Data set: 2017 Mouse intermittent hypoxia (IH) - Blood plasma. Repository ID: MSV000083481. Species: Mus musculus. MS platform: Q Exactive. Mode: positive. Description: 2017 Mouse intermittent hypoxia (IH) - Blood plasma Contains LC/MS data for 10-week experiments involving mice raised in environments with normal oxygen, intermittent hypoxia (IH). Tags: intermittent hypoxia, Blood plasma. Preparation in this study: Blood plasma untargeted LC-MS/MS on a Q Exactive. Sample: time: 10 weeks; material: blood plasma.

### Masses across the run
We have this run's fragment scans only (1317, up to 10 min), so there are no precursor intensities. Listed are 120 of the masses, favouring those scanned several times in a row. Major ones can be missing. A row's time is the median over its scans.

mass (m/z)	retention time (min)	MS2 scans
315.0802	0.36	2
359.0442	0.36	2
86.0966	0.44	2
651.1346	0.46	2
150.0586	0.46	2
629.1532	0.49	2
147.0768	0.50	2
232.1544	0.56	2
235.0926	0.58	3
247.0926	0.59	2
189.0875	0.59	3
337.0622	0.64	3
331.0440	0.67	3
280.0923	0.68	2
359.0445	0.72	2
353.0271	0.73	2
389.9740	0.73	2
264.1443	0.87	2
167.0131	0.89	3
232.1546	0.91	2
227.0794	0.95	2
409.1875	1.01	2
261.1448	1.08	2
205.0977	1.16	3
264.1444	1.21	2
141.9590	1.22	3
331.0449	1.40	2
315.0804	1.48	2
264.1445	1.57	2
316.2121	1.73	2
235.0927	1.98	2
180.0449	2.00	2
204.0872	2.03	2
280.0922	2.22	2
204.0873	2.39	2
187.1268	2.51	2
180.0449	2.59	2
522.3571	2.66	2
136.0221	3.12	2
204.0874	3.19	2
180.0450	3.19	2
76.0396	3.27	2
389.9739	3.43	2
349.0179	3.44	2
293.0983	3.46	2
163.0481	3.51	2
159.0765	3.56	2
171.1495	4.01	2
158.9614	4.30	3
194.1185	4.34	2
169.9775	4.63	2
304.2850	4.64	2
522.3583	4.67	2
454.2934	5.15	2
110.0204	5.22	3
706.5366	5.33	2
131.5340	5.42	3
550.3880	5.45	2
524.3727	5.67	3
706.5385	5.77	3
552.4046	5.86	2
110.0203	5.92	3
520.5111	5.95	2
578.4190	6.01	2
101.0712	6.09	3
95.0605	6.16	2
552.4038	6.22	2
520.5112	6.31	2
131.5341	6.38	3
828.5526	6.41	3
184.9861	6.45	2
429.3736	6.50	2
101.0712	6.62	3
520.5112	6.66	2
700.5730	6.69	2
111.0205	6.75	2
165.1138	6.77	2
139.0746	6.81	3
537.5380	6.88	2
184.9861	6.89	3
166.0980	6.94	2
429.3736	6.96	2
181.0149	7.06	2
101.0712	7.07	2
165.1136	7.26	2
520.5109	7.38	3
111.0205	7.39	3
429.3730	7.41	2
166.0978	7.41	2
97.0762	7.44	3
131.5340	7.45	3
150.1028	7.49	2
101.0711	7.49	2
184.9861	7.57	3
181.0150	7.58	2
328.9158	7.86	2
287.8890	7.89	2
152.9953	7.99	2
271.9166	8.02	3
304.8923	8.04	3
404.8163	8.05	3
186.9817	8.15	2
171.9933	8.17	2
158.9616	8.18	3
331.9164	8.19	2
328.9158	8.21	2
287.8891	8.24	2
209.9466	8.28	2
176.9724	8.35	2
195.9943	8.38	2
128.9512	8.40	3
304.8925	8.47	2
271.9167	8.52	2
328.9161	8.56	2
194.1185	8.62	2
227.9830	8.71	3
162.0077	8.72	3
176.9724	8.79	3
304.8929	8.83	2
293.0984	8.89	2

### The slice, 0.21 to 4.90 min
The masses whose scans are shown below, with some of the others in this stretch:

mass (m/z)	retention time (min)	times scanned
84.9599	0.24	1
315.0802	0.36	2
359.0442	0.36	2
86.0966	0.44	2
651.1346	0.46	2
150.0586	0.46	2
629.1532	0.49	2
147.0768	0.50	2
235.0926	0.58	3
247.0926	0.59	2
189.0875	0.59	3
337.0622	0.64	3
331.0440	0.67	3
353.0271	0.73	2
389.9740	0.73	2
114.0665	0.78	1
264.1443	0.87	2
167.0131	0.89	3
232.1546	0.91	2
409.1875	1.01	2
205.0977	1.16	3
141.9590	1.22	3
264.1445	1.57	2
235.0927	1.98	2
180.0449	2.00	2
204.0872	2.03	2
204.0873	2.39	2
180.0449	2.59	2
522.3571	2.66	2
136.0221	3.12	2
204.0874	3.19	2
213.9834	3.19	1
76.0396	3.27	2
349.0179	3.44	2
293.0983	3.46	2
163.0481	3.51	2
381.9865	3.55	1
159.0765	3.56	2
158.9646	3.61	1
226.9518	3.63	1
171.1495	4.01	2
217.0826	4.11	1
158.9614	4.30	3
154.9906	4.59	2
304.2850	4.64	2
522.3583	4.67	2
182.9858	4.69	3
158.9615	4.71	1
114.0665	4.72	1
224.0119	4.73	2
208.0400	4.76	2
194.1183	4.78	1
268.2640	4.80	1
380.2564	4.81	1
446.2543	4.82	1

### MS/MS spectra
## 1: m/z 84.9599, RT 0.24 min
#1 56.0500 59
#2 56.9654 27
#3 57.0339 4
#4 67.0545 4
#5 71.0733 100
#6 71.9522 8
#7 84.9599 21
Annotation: Precursor loses CO to 56.9654.

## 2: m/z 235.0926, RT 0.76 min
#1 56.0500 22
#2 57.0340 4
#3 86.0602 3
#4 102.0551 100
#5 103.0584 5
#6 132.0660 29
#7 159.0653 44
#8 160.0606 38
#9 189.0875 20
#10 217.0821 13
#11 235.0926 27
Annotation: Tentatively Ethylenediaminetriacetic acid, O=C(O)CNCCN(CC(=O)O)CC(=O)O (C8H14N2O6, [M+H]+). Likely class: Carboxylic acids and derivatives.
Assigned peaks: 235.0926: C8H15N2O6+ (precursor); 217.0821: C8H13N2O5+; 189.0875: C7H13N2O4+; 160.0606: C6H10NO4+; 159.0653: C7H11O4+; 132.0660: C5H10NO3+; 102.0551: C4H8NO2+; 57.0340: C3H5O+; 56.0500: C3H6N+
Candidates for C8H14N2O6 [M+H]+, with the chance of each: Ethylenediaminetriacetic acid, O=C(O)CNCCN(CC(=O)O)CC(=O)O (54%); not listed (46%)

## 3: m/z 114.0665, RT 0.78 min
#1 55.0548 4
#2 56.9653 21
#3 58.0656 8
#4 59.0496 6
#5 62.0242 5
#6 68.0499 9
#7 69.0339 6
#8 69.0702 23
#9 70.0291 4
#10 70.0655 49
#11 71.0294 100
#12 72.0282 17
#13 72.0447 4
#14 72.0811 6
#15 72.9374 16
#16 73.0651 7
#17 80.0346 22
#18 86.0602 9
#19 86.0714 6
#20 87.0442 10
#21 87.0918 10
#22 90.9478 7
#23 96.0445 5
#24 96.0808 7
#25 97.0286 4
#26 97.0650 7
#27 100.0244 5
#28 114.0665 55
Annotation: Best ion formula, uncertain: C4H8N3O+. This ion alone may not settle the call. Much of the strong signal is not assigned to this ion.

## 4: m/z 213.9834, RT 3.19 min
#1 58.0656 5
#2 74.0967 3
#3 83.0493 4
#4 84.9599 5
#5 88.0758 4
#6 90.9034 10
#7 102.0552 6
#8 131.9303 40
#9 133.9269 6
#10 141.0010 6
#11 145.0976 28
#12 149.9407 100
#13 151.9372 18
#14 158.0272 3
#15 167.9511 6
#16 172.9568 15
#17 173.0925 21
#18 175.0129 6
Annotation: Likely inorganic or metal-containing ion.

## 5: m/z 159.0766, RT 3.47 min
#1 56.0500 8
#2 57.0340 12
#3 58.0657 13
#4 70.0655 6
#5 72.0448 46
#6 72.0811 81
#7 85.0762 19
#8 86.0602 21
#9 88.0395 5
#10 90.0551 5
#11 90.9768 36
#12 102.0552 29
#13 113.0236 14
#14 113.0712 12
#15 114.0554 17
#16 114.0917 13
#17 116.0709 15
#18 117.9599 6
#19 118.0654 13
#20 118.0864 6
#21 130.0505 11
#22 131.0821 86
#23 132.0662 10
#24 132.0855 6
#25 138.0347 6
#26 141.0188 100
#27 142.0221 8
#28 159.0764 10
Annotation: Best ion formula, uncertain: C6H11N2O3+.
Assigned peaks: 159.0764: C6H11N2O3+ (precursor); 132.0662: C5H10NO3+; 131.0821: C5H11N2O2+; 130.0505: C5H8NO3+; 116.0709: C5H10NO2+; 114.0554: C5H8NO2+; 113.0712: C5H9N2O+; 113.0236: C5H5O3+; 102.0552: C4H8NO2+; 90.0551: C3H8NO2+; 88.0395: C3H6NO2+; 86.0602: C4H8NO+; 85.0762: C4H9N2+; 72.0811: C4H10N+; 72.0448: C3H6NO+; 70.0655: C4H8N+; 58.0657: C3H8N+; 57.0340: C3H5O+; 56.0500: C3H6N+
Candidates for C6H10N2O3 [M+H]+, with the chance of each: 5-methyl-6-oxopiperazine-2-carboxylic acid, CC1NCC(C(=O)O)NC1=O (7%); CC(=N)C(=O)NC(C)C(=O)O (in silico) (6%); CC1NC(C(=O)O)CNC1=O (in silico) (3%); not listed (84%)

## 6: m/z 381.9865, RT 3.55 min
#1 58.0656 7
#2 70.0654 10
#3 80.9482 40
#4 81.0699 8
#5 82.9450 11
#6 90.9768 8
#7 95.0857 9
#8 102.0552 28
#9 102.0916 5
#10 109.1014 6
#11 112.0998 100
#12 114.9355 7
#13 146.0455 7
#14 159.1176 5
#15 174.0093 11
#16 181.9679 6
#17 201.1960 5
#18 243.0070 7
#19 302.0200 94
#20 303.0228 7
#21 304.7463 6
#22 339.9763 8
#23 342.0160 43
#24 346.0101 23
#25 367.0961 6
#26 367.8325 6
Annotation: Likely iron adduct ion: FeC13H12NO9+.

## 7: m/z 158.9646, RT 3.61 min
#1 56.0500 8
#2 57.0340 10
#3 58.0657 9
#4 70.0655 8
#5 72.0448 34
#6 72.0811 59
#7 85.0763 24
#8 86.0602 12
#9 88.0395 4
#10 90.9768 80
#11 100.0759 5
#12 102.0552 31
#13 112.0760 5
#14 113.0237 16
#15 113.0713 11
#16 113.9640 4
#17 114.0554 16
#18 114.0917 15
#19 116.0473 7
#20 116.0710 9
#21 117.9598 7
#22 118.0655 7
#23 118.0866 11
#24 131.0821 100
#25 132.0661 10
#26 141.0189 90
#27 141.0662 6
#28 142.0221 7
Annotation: No confident match or formula.

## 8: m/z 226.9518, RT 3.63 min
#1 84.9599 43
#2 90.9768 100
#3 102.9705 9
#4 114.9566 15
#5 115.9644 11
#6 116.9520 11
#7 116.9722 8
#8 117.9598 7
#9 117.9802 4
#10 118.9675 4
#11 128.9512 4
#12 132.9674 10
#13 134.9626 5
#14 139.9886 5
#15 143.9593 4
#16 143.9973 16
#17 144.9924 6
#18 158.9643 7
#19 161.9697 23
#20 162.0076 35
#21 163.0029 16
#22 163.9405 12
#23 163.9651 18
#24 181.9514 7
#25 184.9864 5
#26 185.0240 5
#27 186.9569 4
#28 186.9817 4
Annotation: Likely salt cluster ion.

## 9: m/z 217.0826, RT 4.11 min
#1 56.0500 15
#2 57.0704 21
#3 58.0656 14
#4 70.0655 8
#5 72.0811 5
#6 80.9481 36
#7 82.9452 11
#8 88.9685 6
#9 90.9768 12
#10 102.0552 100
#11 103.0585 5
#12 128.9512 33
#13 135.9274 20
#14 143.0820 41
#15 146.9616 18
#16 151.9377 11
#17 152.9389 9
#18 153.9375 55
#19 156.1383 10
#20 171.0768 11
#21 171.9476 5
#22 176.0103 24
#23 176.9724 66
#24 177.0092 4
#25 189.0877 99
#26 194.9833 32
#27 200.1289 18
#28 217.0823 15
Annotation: C8H13N2O5+; most likely C8H12N2O5 as [M+H]+. No structure assigned. Much of the strong signal is not assigned to this ion.

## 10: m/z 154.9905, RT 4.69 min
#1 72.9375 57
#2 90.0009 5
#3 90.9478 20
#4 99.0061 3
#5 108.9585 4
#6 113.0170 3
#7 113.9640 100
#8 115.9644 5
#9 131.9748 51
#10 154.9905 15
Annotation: Likely inorganic or metal-containing ion.

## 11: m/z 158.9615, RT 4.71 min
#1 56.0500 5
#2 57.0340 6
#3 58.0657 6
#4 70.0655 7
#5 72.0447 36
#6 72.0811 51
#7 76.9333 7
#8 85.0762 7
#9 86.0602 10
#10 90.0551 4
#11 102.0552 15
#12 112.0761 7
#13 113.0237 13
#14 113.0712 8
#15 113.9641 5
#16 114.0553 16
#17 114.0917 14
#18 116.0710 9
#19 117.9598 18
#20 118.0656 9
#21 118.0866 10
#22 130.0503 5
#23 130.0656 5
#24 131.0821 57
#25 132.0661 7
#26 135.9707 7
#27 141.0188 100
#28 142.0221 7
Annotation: No confident match or formula.

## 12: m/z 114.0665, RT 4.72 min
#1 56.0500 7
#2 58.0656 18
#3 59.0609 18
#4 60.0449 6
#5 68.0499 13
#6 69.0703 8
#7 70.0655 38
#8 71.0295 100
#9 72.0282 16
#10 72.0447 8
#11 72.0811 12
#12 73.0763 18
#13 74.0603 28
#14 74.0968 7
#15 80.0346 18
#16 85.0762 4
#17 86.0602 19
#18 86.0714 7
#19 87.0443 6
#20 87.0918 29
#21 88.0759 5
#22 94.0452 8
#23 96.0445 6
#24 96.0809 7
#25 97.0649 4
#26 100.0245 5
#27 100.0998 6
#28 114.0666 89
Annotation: Best ion formula, uncertain: C4H8N3O+. The call may need more than this one scan.

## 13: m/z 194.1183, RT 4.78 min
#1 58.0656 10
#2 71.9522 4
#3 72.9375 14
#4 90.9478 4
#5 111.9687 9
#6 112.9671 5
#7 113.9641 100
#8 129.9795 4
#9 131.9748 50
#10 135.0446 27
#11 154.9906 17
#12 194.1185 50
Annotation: Best ion formula, uncertain: C11H16NO2+. A better scan would help confirm this. Much of the strong signal is not assigned to this ion.

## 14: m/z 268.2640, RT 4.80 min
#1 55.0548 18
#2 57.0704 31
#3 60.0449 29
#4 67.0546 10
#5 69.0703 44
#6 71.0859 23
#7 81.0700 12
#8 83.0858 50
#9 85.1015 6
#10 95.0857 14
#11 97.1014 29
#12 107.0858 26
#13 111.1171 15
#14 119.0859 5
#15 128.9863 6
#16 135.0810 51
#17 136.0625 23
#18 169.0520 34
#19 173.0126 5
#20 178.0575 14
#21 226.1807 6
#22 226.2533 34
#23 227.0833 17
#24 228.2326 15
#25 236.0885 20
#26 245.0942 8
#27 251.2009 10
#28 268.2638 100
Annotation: Best ion formula, uncertain: C17H34NO+. This ion alone may not settle the call.
Assigned peaks: 268.2638: C17H34NO+ (precursor); 228.2326: C14H30NO+; 226.2533: C15H32N+; 119.0859: C9H11+; 111.1171: C8H15+; 107.0858: C8H11+; 97.1014: C7H13+; 95.0857: C7H11+; 85.1015: C6H13+; 83.0858: C6H11+; 81.0700: C6H9+; 71.0859: C5H11+; 69.0703: C5H9+; 67.0546: C5H7+; 60.0449: C2H6NO+; 57.0704: C4H9+; 55.0548: C4H7+

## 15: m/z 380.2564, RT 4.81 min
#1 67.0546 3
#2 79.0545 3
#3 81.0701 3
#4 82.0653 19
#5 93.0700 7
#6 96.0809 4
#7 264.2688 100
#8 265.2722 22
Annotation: Probably SPBP 18:1;O2, C18H38NO5P, as [M+H]+. Much of the strong signal is not assigned to this ion.

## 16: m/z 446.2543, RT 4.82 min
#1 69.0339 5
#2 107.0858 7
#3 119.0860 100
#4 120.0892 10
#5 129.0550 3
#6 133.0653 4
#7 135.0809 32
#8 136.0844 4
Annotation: C25H36NO6+; most likely C25H32O6 as [M+NH4]+. No structure assigned.
Assigned peaks: 135.0809: C9H11O+; 119.0860: C9H11+; 107.0858: C8H11+; 69.0339: C4H5O+
Candidates for C25H32O6 [M+NH4]+, with the chance of each: Cc1ccc(C2OC(C(O)CO)C3OC(c4ccc(C)c(C)c4)OC(C)C3O2)cc1C (13%); Cc1ccc(C2OC3COC(c4ccc(C(C)C)cc4)OC3C(C(O)CO)O2)cc1C (9%); Cc1ccc(C2OCC3OC(c4ccc(C(C)C)cc4)OC(C(O)CO)C3O2)cc1C (5%); not listed (73%)

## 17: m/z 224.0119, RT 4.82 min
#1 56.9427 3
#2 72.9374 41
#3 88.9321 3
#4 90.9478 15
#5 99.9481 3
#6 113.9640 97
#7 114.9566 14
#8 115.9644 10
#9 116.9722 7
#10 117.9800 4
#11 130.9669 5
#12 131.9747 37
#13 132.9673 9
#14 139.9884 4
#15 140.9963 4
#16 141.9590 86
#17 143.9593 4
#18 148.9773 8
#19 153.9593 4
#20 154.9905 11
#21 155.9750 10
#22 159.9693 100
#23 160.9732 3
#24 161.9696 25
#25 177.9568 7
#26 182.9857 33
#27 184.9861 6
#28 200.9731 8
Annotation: Likely inorganic or metal-containing ion.

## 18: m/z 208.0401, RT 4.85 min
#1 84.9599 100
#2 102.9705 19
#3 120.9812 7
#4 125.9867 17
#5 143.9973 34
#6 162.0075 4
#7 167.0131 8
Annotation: Likely calcium adduct ion: CaC7H10N3O2+.

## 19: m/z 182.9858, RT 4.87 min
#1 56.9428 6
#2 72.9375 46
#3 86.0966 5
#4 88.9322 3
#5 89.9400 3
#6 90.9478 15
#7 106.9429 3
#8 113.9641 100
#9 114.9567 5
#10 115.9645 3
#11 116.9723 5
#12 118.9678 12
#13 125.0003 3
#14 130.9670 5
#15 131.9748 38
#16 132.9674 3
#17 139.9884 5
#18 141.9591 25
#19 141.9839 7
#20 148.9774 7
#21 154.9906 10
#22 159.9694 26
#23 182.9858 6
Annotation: Likely inorganic or metal-containing ion.

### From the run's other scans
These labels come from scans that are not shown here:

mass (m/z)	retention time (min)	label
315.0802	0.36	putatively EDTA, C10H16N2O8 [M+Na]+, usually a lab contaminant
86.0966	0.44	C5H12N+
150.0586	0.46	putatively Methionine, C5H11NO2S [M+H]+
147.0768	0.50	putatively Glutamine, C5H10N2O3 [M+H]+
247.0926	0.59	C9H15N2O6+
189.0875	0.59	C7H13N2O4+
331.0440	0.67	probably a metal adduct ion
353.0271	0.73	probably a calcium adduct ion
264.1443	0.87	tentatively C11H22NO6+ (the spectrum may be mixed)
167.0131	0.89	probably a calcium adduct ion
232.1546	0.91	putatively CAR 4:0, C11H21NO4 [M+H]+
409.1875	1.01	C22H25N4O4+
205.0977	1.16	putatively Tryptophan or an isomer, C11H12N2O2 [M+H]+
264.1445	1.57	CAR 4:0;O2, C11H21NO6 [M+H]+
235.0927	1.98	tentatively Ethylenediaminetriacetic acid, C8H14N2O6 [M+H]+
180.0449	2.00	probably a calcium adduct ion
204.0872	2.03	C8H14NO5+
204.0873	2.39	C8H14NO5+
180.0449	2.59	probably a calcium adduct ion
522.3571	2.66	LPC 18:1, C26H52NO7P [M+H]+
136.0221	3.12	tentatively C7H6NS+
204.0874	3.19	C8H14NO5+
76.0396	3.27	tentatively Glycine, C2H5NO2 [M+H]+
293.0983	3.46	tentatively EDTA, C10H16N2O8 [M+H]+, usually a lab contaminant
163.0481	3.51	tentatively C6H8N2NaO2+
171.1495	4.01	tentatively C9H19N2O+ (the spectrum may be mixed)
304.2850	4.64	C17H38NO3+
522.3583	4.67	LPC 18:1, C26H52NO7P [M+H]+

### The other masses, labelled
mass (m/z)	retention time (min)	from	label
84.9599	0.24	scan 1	unlabelled
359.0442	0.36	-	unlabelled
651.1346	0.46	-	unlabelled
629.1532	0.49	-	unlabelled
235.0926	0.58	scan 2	tentatively Ethylenediaminetriacetic acid, C8H14N2O6 [M+H]+
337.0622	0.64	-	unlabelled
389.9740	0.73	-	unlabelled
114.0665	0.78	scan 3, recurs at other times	tentatively C4H8N3O+ (the spectrum may be mixed) (perhaps background, or a peak's tail)
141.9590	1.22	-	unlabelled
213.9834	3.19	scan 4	probably an inorganic or metal-containing ion
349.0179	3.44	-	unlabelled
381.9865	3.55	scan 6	probably an iron adduct ion
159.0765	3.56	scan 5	tentatively C6H11N2O3+
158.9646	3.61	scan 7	unlabelled
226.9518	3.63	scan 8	probably a salt cluster ion
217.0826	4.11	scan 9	probably C8H12N2O5 [M+H]+ (the spectrum may be mixed)
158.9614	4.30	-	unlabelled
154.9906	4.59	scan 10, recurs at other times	probably an inorganic or metal-containing ion (perhaps background, or a peak's tail)
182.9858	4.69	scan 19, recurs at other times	probably an inorganic or metal-containing ion (perhaps background, or a peak's tail)
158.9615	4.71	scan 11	unlabelled
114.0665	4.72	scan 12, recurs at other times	tentatively C4H8N3O+ (perhaps background, or a peak's tail)
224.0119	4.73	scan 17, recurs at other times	probably an inorganic or metal-containing ion (perhaps background, or a peak's tail)
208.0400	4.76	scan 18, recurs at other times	probably a calcium adduct ion (perhaps background, or a peak's tail)
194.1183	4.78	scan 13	tentatively C11H16NO2+ (the spectrum may be mixed)
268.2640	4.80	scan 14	tentatively C17H34NO+
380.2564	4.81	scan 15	likely SPBP 18:1;O2, C18H38NO5P [M+H]+ (the spectrum may be mixed)
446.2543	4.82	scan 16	probably C25H32O6 [M+NH4]+